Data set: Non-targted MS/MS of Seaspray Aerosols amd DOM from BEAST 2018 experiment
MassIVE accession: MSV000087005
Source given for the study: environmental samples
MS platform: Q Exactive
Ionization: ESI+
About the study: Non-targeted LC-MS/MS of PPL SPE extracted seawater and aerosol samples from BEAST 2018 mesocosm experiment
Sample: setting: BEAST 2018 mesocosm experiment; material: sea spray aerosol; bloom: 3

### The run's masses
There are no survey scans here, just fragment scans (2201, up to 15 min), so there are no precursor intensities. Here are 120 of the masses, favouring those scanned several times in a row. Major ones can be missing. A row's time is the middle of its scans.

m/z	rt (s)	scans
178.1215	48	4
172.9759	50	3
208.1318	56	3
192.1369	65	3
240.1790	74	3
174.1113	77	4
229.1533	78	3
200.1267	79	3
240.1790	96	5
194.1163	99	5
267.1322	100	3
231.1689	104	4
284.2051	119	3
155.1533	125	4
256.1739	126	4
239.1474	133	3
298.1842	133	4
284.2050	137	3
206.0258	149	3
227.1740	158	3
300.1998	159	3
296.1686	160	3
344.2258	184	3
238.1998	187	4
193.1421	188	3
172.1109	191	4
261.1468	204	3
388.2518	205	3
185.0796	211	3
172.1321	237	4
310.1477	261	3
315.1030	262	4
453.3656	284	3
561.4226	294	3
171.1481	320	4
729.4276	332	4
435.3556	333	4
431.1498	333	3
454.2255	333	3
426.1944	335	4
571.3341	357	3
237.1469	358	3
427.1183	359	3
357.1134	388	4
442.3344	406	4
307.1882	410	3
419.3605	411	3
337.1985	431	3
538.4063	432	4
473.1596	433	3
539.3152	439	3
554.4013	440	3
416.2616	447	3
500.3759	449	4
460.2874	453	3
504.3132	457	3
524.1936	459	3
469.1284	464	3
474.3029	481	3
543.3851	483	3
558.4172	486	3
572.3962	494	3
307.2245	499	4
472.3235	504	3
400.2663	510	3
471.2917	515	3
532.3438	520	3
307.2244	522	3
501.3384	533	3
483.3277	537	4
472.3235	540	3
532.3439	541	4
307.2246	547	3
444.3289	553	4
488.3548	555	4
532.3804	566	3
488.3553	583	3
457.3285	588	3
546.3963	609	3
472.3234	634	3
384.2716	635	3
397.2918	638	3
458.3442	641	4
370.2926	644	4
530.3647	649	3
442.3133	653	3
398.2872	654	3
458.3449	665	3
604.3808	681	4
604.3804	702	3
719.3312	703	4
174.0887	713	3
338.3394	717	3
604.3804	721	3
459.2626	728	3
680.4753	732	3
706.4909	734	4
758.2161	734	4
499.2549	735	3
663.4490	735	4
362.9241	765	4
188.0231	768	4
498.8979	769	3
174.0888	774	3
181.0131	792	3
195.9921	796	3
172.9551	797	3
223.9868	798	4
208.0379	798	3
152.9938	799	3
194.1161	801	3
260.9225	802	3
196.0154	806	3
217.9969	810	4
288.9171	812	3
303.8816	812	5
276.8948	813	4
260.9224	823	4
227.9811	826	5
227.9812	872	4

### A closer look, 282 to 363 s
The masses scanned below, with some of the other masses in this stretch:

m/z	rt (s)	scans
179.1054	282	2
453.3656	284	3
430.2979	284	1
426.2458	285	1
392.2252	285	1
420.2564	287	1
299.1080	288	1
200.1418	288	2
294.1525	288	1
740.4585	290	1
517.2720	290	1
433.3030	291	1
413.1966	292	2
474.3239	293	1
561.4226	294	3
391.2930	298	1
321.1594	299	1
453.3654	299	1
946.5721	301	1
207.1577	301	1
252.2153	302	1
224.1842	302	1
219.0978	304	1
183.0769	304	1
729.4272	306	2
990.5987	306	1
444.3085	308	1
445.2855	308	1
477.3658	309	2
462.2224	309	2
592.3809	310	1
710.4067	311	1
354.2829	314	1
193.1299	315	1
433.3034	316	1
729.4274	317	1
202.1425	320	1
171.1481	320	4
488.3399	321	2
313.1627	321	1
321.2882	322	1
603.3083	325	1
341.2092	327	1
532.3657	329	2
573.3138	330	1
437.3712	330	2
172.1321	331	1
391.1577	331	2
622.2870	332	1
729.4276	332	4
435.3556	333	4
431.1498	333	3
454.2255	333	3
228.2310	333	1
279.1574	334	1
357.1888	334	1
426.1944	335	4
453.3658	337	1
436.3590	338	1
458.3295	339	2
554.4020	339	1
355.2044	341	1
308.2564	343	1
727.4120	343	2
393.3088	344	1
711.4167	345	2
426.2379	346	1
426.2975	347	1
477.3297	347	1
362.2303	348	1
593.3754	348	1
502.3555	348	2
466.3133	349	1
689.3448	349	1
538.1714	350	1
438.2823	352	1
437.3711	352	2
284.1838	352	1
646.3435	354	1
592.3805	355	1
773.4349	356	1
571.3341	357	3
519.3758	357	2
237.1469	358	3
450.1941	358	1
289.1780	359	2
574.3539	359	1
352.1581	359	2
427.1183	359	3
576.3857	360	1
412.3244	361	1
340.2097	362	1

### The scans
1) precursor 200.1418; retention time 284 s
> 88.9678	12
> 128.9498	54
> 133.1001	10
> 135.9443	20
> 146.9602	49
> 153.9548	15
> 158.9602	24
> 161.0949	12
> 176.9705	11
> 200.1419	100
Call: Reads as inorganic or metal-containing ion.

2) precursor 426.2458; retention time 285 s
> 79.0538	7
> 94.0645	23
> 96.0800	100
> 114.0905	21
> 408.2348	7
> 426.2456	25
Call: Tentative composition C22H36NO7+. Another ion of the same compound would help confirm this.
Peaks:
m/z 79.0538 C6H7+
m/z 94.0645 C6H8N+
m/z 96.0800 C6H10N+
m/z 114.0905 C6H12NO+
m/z 408.2348 C22H34NO6+ (loss of H2O)
m/z 426.2456 precursor

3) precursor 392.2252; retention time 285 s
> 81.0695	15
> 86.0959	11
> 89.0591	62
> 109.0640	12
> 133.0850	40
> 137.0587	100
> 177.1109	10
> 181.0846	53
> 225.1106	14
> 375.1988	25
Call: Ion formula C18H34NO8+; adduct and structure open. Likely class: Phenol ethers.
Peaks:
m/z 81.0695 C6H9+
m/z 89.0591 C4H9O2+
m/z 109.0640 C7H9O+
m/z 133.0850 C6H13O3+
m/z 137.0587 C8H9O2+
m/z 177.1109 C8H17O4+
m/z 181.0846 C10H13O3+
m/z 375.1988 C18H31O8+ (loss of NH3)

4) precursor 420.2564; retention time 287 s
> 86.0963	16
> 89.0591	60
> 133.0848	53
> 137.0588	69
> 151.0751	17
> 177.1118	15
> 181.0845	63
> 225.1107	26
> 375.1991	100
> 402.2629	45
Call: Tentative composition C20H38NO8+.
Peaks:
m/z 86.0963 C5H12N+
m/z 89.0591 C4H9O2+
m/z 133.0848 C6H13O3+
m/z 137.0588 C8H9O2+
m/z 151.0751 C9H11O2+
m/z 177.1118 C8H17O4+
m/z 181.0845 C10H13O3+
m/z 225.1107 C12H17O4+
m/z 375.1991 C18H31O8+ (loss of C2H7N)

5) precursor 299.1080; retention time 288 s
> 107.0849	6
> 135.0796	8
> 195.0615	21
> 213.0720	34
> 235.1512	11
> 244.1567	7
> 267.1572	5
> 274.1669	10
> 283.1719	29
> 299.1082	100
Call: Tentative composition C12H20NaO7+.
Peaks:
m/z 107.0849 C8H11+
m/z 135.0796 C9H11O+
m/z 195.0615 C8H12NaO4+
m/z 213.0720 C8H14NaO5+ (loss of C4H6O2)
m/z 299.1082 precursor

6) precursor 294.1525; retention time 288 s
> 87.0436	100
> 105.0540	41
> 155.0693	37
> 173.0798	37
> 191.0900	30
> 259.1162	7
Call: [M+NH4]+ of C12H20O7; best candidate, uncertain: 3R-[3R-(3R-Hydroxybutyryloxy)-butyryloxy)buteric acid, CC(O)CC(=O)OC(C)CC(=O)OC(C)CC(=O)O.
Peaks:
m/z 87.0436 C4H7O2+
m/z 105.0540 C4H9O3+
m/z 155.0693 C8H11O3+
m/z 173.0798 C8H13O4+
m/z 191.0900 C8H15O5+
m/z 259.1162 C12H19O6+ (loss of H2O + NH3)
Possible structures for C12H20O7 [M+NH4]+ (probability):
3R-[3R-(3R-Hydroxybutyryloxy)-butyryloxy)buteric acid, CC(O)CC(=O)OC(C)CC(=O)OC(C)CC(=O)O, p=70%
not listed, p=30%

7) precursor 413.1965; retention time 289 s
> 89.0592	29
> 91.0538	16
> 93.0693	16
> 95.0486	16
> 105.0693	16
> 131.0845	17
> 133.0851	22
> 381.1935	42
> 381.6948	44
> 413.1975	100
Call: Low-mass fragments fit 133.0851 C6H13O3+, 131.0845 C10H11+, 105.0693 C8H9+, 95.0486 C6H7O+, 93.0693 C7H9+, 91.0538 C7H7+, 89.0592 C4H9O2+. Commonly read as 133.0851 (polyethylene glycol unit), 91.0538 (benzyl or tropylium), 89.0592 (polyethylene glycol unit), though other structures fit. No formula scored well. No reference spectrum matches.

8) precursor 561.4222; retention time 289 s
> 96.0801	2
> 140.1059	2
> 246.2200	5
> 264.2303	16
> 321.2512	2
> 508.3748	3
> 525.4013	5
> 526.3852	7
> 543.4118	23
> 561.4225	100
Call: Ion formula C33H57N2O5+; adduct and structure open.
Peaks:
m/z 96.0801 C6H10N+
m/z 140.1059 C8H14NO+
m/z 246.2200 C17H28N+
m/z 264.2303 C17H30NO+
m/z 321.2512 C19H33N2O2+
m/z 508.3748 C33H50NO3+ (loss of 2 H2O + NH3)
m/z 525.4013 C33H53N2O3+ (loss of 2 H2O)
m/z 526.3852 C33H52NO4+ (loss of H2O + NH3)
m/z 543.4118 C33H55N2O4+ (loss of H2O)
m/z 561.4225 precursor

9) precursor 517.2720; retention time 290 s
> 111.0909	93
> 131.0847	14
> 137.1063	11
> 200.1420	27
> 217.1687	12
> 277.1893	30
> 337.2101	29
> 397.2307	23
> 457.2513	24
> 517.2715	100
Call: C24H41N2O10+; most likely C24H40N2O10 as [M+H]+. No structure assigned.
Peaks:
m/z 111.0909 C6H11N2+
m/z 131.0847 C10H11+
m/z 137.1063 C8H13N2+
m/z 200.1420 C14H18N+
m/z 217.1687 C14H21N2+
m/z 277.1893 C16H25N2O2+
m/z 337.2101 C18H29N2O4+
m/z 397.2307 C20H33N2O6+
m/z 457.2513 C22H37N2O8+ (loss of C2H4O2)
m/z 517.2715 precursor

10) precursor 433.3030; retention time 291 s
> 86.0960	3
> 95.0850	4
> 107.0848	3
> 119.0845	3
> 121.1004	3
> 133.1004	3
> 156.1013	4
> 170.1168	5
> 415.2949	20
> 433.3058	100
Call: C25H41N2O4+; most likely C25H40N2O4 as [M+H]+. No structure assigned.
Peaks:
m/z 86.0960 C5H12N+
m/z 95.0850 C7H11+
m/z 107.0848 C8H11+
m/z 119.0845 C9H11+
m/z 121.1004 C9H13+
m/z 133.1004 C10H13+
m/z 156.1013 C8H14NO2+
m/z 170.1168 C9H16NO2+
m/z 433.3058 precursor

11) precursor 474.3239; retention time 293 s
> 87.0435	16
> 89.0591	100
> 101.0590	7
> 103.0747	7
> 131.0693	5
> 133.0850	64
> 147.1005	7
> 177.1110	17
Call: C21H48NO10+; most likely C21H44O10 as [M+NH4]+. No structure assigned.
Peaks:
m/z 87.0435 C4H7O2+
m/z 89.0591 C4H9O2+
m/z 101.0590 C5H9O2+
m/z 103.0747 C5H11O2+
m/z 131.0693 C6H11O3+
m/z 133.0850 C6H13O3+
m/z 147.1005 C7H15O3+
m/z 177.1110 C8H17O4+
Possible structures for C21H44O10 [M+NH4]+ (probability):
CCOCCOCCOCCOCCOCCOCCOCCOCCOCCOC, p=12%
not listed, p=88%

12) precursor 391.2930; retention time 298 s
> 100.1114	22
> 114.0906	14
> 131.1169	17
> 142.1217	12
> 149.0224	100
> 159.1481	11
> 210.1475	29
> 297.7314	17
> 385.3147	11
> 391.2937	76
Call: Tentative composition C23H39N2O3+. A better scan would help confirm this.
Peaks:
m/z 100.1114 C6H14N+
m/z 114.0906 C6H12NO+
m/z 131.1169 C6H15N2O+
m/z 142.1217 C8H16NO+
m/z 149.0224 C8H5O3+
m/z 159.1481 C8H19N2O+
m/z 210.1475 C12H20NO2+
m/z 391.2937 precursor

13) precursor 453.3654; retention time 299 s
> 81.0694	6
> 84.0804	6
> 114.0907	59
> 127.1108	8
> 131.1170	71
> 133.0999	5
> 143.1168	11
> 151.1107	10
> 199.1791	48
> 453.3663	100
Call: C26H49N2O4+; most likely C26H48N2O4 as [M+H]+. No structure assigned.
Peaks:
m/z 81.0694 C6H9+
m/z 84.0804 C5H10N+
m/z 114.0907 C6H12NO+
m/z 127.1108 C8H15O+
m/z 131.1170 C6H15N2O+
m/z 133.0999 C10H13+
m/z 143.1168 C7H15N2O+
m/z 151.1107 C10H15O+
m/z 199.1791 C11H23N2O+
m/z 453.3663 precursor

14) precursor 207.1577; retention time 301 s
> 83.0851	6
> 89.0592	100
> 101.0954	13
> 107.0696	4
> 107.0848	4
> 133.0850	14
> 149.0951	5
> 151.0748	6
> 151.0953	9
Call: [M+H]+ of C10H22O4: Triethylene glycol monobutyl ether, CCCCOCCOCCOCCO.
Peaks:
m/z 83.0851 C6H11+
m/z 89.0592 C4H9O2+ from *CCOCCO
m/z 101.0954 C6H13O+ from *CCOCCCC
m/z 107.0696 C4H11O3+ from *OCCOCCO
m/z 107.0848 C8H11+
m/z 133.0850 C6H13O3+ from *CCOCCOCCO
m/z 151.0953 C6H15O4+ from *OCCOCCOCCO
Possible structures for C10H22O4 [M+H]+ (probability):
Triethylene glycol monobutyl ether, CCCCOCCOCCOCCO, p=96%
not listed, p=4%

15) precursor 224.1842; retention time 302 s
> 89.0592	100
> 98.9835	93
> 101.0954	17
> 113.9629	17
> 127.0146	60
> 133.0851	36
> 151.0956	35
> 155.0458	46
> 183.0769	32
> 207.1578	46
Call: Elutes with scan 14, and together they fit one molecule, C10H22O4, as [M+H]+ there and [M+NH4]+ here. So this ion is probably C10H26NO4+.

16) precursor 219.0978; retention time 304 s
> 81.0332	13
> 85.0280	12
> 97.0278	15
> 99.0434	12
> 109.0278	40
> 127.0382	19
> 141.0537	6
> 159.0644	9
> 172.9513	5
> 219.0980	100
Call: Ion formula C11H16NaO3+; adduct and structure open. Another ion of the same compound would help confirm this.
Peaks:
m/z 81.0332 C5H5O+
m/z 85.0280 C4H5O2+
m/z 97.0278 C5H5O2+
m/z 99.0434 C5H7O2+
m/z 109.0278 C6H5O2+
m/z 127.0382 C6H7O3+ (loss of C5H9Na)
m/z 141.0537 C7H9O3+ (loss of C4H7Na)
m/z 219.0980 precursor

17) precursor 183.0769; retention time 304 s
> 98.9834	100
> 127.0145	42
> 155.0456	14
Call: [M+H]+ of C6H15O4P: Triethyl phosphate, CCOP(=O)(OCC)OCC.
Peaks:
m/z 98.9834 H4O4P+ (loss of C6H12)
m/z 127.0145 C2H8O4P+ (loss of C4H8)
m/z 155.0456 C4H12O4P+ (loss of C2H4)
Possible structures for C6H15O4P [M+H]+ (probability):
Triethyl phosphate, CCOP(=O)(OCC)OCC, p=98%
not listed, p=2%

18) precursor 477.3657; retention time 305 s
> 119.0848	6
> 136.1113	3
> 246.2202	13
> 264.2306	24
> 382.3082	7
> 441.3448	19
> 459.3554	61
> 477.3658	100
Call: C28H49N2O4+; most likely C28H48N2O4 as [M+H]+. No structure assigned.
Peaks:
m/z 119.0848 C9H11+
m/z 136.1113 C9H14N+
m/z 246.2202 C17H28N+
m/z 264.2306 C17H30NO+
m/z 382.3082 C26H40NO+
m/z 441.3448 C28H45N2O2+ (loss of 2 H2O)
m/z 459.3554 C28H47N2O3+ (loss of H2O)
m/z 477.3658 precursor

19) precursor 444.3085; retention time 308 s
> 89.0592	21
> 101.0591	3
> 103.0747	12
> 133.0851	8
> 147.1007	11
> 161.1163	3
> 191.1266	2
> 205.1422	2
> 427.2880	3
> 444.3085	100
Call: Low-mass fragments fit 161.1163 C8H17O3+, 147.1007 C7H15O3+, 133.0851 C6H13O3+, 103.0747 C5H11O2+, 101.0591 C5H9O2+, 89.0592 C4H9O2+. Commonly read as 133.0851 (polyethylene glycol unit), 89.0592 (polyethylene glycol unit), though other structures fit. No formula scored well. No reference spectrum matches.

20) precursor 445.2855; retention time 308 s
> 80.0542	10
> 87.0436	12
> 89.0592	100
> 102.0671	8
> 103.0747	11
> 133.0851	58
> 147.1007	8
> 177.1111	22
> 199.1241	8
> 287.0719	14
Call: Low-mass fragments fit 147.1007 C7H15O3+, 133.0851 C6H13O3+, 103.0747 C5H11O2+, 89.0592 C4H9O2+, 87.0436 C4H7O2+. Commonly read as 133.0851 (polyethylene glycol unit), 89.0592 (polyethylene glycol unit), though other structures fit. No formula scored well. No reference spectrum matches.

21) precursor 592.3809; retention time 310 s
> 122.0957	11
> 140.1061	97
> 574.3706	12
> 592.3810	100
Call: Ion formula C33H54NO8+; adduct and structure open.
Peaks:
m/z 122.0957 C8H12N+
m/z 140.1061 C8H14NO+
m/z 574.3706 C33H52NO7+ (loss of H2O)
m/z 592.3810 precursor

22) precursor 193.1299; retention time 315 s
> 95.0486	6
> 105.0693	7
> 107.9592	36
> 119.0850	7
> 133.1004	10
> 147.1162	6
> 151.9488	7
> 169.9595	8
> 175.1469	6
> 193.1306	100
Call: Ion formula C9H18N2NaO+; adduct and structure open. Another ion of the same compound would help confirm this.

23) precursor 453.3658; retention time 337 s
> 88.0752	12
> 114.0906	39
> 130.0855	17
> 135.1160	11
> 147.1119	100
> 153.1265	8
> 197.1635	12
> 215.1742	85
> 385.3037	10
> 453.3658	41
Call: C26H49N2O4+; most likely C26H48N2O4 as [M+H]+. No structure assigned.
Peaks:
m/z 88.0752 C4H10NO+
m/z 114.0906 C6H12NO+
m/z 130.0855 C6H12NO2+
m/z 135.1160 C10H15+
m/z 147.1119 C6H15N2O2+
m/z 153.1265 C10H17O+
m/z 197.1635 C11H21N2O+
m/z 215.1742 C11H23N2O2+
m/z 385.3037 C21H41N2O4+ (loss of C5H8)
m/z 453.3658 precursor

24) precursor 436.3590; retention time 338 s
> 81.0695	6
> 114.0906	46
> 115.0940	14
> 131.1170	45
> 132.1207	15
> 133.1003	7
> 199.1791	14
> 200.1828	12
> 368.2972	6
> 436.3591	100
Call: Tentative composition C26H47N2O3+. The selected precursor is its M+1 isotope peak.

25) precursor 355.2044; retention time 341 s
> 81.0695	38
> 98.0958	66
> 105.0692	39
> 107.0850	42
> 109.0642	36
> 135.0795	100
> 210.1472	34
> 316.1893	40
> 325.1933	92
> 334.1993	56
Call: Precursor loses CH2O to 325.1933. Low-mass fragments fit 135.0795 C9H11O+, 109.0642 C7H9O+, 107.0850 C8H11+, 105.0692 C8H9+, 98.0958 C6H12N+, 81.0695 C6H9+. No formula scored well. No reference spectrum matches.

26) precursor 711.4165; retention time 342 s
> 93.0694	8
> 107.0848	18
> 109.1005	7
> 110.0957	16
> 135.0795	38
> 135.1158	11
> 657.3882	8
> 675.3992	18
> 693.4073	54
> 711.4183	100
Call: Tentative composition C40H59N2O9+.
Peaks:
m/z 93.0694 C7H9+
m/z 107.0848 C8H11+
m/z 109.1005 C8H13+
m/z 110.0957 C7H12N+
m/z 135.0795 C9H11O+
m/z 135.1158 C10H15+
m/z 693.4073 C40H57N2O8+ (loss of H2O)
m/z 711.4183 precursor

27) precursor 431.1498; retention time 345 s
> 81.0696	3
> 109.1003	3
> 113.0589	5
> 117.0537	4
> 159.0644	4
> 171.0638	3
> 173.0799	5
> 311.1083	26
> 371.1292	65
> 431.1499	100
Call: C17H28NaO11+; most likely C17H28O11 as [M+Na]+. No structure assigned. A better scan would help confirm this.
Peaks:
m/z 81.0696 C6H9+
m/z 109.1003 C8H13+
m/z 113.0589 C6H9O2+
m/z 117.0537 C5H9O3+
m/z 159.0644 C7H11O4+
m/z 171.0638 C8H11O4+
m/z 173.0799 C8H13O4+
m/z 311.1083 C13H20NaO7+
m/z 371.1292 C15H24NaO9+ (loss of C2H4O2)
m/z 431.1499 precursor
Possible structures for C17H28O11 [M+Na]+ (probability):
CC(=O)OCC(COCC(CO)OCC(COC(C)=O)OC(C)=O)OC(C)=O, p=16%
CC(=O)OCC(COCC(O)COCC(COC(C)=O)OC(C)=O)OC(C)=O (in silico), p=11%
CC(=O)OCC(COCC(CO)OC(C)=O)OCC(COC(C)=O)OC(C)=O, p=8%
not listed, p=65%

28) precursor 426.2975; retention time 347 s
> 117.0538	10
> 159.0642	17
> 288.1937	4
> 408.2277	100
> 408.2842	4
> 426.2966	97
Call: Low-mass fragments fit 159.0642 C7H11O4+, 117.0538 C5H9O3+. No formula scored well. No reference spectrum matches.

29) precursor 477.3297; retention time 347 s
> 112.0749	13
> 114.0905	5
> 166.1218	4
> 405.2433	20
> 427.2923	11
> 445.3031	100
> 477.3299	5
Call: Precursor loses CH4O to 445.3031. Ranked ion formulas (unconfirmed): C27H45N2O5+ 0.70. Under C27H45N2O5+: peaks explained: 445.3031 C26H41N2O4+, 427.2923 C26H39N2O3+, 166.1218 C10H16NO+, 114.0905 C6H12NO+, 112.0749 C6H10NO+. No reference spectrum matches.

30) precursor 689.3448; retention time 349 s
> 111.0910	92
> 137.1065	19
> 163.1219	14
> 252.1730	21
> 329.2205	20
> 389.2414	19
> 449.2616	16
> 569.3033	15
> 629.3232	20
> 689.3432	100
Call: Precursor loses C2H4O2 to 629.3232. Low-mass fragments fit 163.1219 C10H15N2+, 137.1065 C8H13N2+, 111.0910 C6H11N2+. Ranked ion formulas (unconfirmed): C32H53N2O14+ 0.48. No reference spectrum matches.

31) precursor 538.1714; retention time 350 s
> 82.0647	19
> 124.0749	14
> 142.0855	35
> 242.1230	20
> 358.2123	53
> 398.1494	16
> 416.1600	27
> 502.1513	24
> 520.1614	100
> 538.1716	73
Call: Precursor loses H2O to 520.1614, 2 H2O to 502.1513. Low-mass fragments fit 142.0855 C7H12NO2+, 124.0749 C7H10NO+, 82.0647 C5H8N+. No formula scored well. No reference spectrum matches.

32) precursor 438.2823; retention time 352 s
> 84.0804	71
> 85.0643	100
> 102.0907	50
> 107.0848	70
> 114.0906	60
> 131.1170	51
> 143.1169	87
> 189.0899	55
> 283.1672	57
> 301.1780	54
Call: Tentative composition C24H40NO6+.
Peaks:
m/z 85.0643 C5H9O+
m/z 107.0848 C8H11+
m/z 189.0899 C12H13O2+

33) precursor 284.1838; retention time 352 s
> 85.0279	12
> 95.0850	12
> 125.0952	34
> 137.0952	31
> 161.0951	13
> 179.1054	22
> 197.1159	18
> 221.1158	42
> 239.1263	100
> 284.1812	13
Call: Tentative composition C15H26NO4+. The call may need more than this one scan.
Peaks:
m/z 85.0279 C4H5O2+
m/z 95.0850 C7H11+
m/z 125.0952 C8H13O+
m/z 137.0952 C9H13O+
m/z 179.1054 C11H15O2+
m/z 197.1159 C11H17O3+ (loss of C4H9NO)
m/z 221.1158 C13H17O3+
m/z 239.1263 C13H19O4+ (loss of C2H7N)
m/z 284.1812 precursor

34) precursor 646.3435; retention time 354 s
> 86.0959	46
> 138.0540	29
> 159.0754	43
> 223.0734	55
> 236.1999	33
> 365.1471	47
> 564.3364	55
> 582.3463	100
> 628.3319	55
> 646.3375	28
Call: Precursor loses H2O to 628.3319. Low-mass fragments fit 159.0754 C6H11N2O3+, 138.0540 C7H8NO2+, 86.0959 C5H12N+. Commonly read as 86.0959 (leucine or isoleucine immonium), though other structures fit. No formula scored well. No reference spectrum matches.

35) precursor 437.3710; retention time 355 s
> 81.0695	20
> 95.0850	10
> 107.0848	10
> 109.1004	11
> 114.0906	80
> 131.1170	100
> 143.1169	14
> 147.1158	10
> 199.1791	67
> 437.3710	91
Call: C26H49N2O3+; most likely C26H48N2O3 as [M+H]+. No structure assigned.
Peaks:
m/z 81.0695 C6H9+
m/z 95.0850 C7H11+
m/z 107.0848 C8H11+
m/z 109.1004 C8H13+
m/z 114.0906 C6H12NO+
m/z 131.1170 C6H15N2O+
m/z 143.1169 C7H15N2O+
m/z 147.1158 C11H15+
m/z 199.1791 C11H23N2O+
m/z 437.3710 precursor

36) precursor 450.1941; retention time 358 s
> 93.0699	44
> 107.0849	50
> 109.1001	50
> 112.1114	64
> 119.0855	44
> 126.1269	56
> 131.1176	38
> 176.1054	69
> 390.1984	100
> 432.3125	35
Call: Low-mass fragments fit 131.1176 C6H15N2O+, 126.1269 C8H16N+, 112.1114 C7H14N+, 109.1001 C8H13+, 107.0849 C8H11+, 93.0699 C7H9+. No formula scored well. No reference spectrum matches.

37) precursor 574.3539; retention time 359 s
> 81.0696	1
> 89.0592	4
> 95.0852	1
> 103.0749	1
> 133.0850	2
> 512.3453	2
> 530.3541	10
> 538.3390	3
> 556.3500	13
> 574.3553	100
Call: Low-mass fragments fit 133.0850 C6H13O3+, 103.0749 C5H11O2+, 95.0852 C7H11+, 89.0592 C4H9O2+, 81.0696 C6H9+. Commonly read as 133.0850 (polyethylene glycol unit), 89.0592 (polyethylene glycol unit), though other structures fit. No formula scored well. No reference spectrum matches.

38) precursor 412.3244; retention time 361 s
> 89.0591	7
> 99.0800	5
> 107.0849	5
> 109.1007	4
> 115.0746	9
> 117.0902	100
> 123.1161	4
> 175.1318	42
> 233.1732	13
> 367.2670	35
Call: Tentative composition C20H46NO7+.
Peaks:
m/z 89.0591 C4H9O2+
m/z 99.0800 C6H11O+
m/z 107.0849 C8H11+
m/z 109.1007 C8H13+
m/z 115.0746 C6H11O2+
m/z 117.0902 C6H13O2+
m/z 123.1161 C9H15+
m/z 175.1318 C9H19O3+
m/z 367.2670 C18H39O7+ (loss of C2H7N)
Possible structures for C20H42O7 [M+NH4]+ (probability):
CCOCC(C)OCC(C)OCC(C)OCC(C)OCC(C)OCC(C)O, p=32%
CCOC(C)COC(C)COC(C)COC(C)COC(C)COC(C)CO, p=15%
not listed, p=53%

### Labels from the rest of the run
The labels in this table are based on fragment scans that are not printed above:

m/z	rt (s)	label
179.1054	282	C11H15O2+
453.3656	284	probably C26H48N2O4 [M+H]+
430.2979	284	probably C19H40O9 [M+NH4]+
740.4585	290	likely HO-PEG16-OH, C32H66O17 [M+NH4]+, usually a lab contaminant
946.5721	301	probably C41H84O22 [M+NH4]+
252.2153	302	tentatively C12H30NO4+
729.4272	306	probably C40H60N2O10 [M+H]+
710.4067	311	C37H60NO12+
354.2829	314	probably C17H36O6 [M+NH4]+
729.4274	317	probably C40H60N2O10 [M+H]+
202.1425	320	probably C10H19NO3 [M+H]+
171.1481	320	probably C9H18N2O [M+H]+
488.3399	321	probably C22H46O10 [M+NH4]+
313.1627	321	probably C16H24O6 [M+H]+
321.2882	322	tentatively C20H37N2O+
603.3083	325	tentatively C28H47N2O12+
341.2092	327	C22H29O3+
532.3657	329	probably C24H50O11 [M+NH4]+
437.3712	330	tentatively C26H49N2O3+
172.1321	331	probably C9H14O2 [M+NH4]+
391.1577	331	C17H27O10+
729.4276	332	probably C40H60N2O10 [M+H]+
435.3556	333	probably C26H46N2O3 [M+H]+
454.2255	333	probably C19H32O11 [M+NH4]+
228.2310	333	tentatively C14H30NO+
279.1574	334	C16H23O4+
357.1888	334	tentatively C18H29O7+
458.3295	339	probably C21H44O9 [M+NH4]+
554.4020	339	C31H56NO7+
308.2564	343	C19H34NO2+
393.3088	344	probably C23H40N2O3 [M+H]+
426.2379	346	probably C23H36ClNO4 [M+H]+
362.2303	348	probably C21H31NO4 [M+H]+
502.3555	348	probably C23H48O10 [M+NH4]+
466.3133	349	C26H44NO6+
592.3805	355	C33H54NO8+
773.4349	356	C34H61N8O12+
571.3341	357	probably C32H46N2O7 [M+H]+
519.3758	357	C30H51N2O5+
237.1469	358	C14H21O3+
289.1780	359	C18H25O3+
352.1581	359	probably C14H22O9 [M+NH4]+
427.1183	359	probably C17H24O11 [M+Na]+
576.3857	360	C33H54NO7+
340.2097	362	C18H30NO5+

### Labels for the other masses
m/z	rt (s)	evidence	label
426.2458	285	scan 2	tentatively C22H36NO7+
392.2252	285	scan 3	C18H34NO8+
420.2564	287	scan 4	tentatively C20H38NO8+
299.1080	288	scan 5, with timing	probably [M+Na]+ of the molecule that gives 294.1525 (C12H20O7)
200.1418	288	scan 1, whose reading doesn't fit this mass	unknown
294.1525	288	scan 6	tentatively 3R-[3R-(3R-Hydroxybutyryloxy)-butyryloxy)buteric acid, C12H20O7 [M+NH4]+
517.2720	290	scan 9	probably C24H40N2O10 [M+H]+
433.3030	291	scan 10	probably C25H40N2O4 [M+H]+
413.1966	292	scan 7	unknown
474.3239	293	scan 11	probably C21H44O10 [M+NH4]+
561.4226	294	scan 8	C33H57N2O5+
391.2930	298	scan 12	tentatively C23H39N2O3+
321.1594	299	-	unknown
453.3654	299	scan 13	probably C26H48N2O4 [M+H]+
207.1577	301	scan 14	Triethylene glycol monobutyl ether, C10H22O4 [M+H]+, usually a lab contaminant
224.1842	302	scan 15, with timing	probably [M+NH4]+ of the molecule that gives 207.1577 (Triethylene glycol monobutyl ether), usually a lab contaminant
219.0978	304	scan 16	probably C11H16NaO3+
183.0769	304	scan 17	Triethyl phosphate, C6H15O4P [M+H]+, usually a lab contaminant
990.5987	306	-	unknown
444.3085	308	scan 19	unknown
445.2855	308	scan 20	unknown
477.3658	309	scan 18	probably C28H48N2O4 [M+H]+
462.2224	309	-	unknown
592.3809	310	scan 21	C33H54NO8+
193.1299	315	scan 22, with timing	probably [M+Na]+ of the molecule that gives 171.1481 (C9H18N2O)
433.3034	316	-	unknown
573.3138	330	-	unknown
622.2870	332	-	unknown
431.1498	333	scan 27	probably C17H28O11 [M+Na]+
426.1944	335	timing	probably [M+NH4]+ of the molecule that gives 431.1498 (C17H28O11)
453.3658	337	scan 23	probably C26H48N2O4 [M+H]+
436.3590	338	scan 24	perhaps an isotope peak of C26H47N2O3+
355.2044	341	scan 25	unknown
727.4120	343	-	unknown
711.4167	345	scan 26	tentatively C40H59N2O9+
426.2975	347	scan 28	unknown
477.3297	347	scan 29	unknown
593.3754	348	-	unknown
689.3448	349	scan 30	unknown
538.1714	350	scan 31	unknown
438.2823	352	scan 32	tentatively C24H40NO6+
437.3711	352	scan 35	probably C26H48N2O3 [M+H]+
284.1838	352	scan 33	tentatively C15H26NO4+
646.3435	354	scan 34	unknown
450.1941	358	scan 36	unknown
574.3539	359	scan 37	unknown
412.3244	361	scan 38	tentatively C20H46NO7+

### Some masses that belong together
- At 288 s, 2 masses probably come from one molecule, tentatively 3R-[3R-(3R-Hydroxybutyryloxy)-butyryloxy)buteric acid (C12H20O7): 294.1525 [M+NH4]+ and 299.1080 [M+Na]+.
- At 301 s, 2 masses probably come from one molecule, Triethylene glycol monobutyl ether (C10H22O4), usually a lab contaminant: 207.1577 [M+H]+ and 224.1842 [M+NH4]+.
- At 320 s, 2 masses probably come from one molecule, C9H18N2O: 171.1481 [M+H]+ and 193.1299 [M+Na]+.
- At 333 s, 2 masses probably come from one molecule, C17H28O11: 431.1498 [M+Na]+ and 426.1944 [M+NH4]+.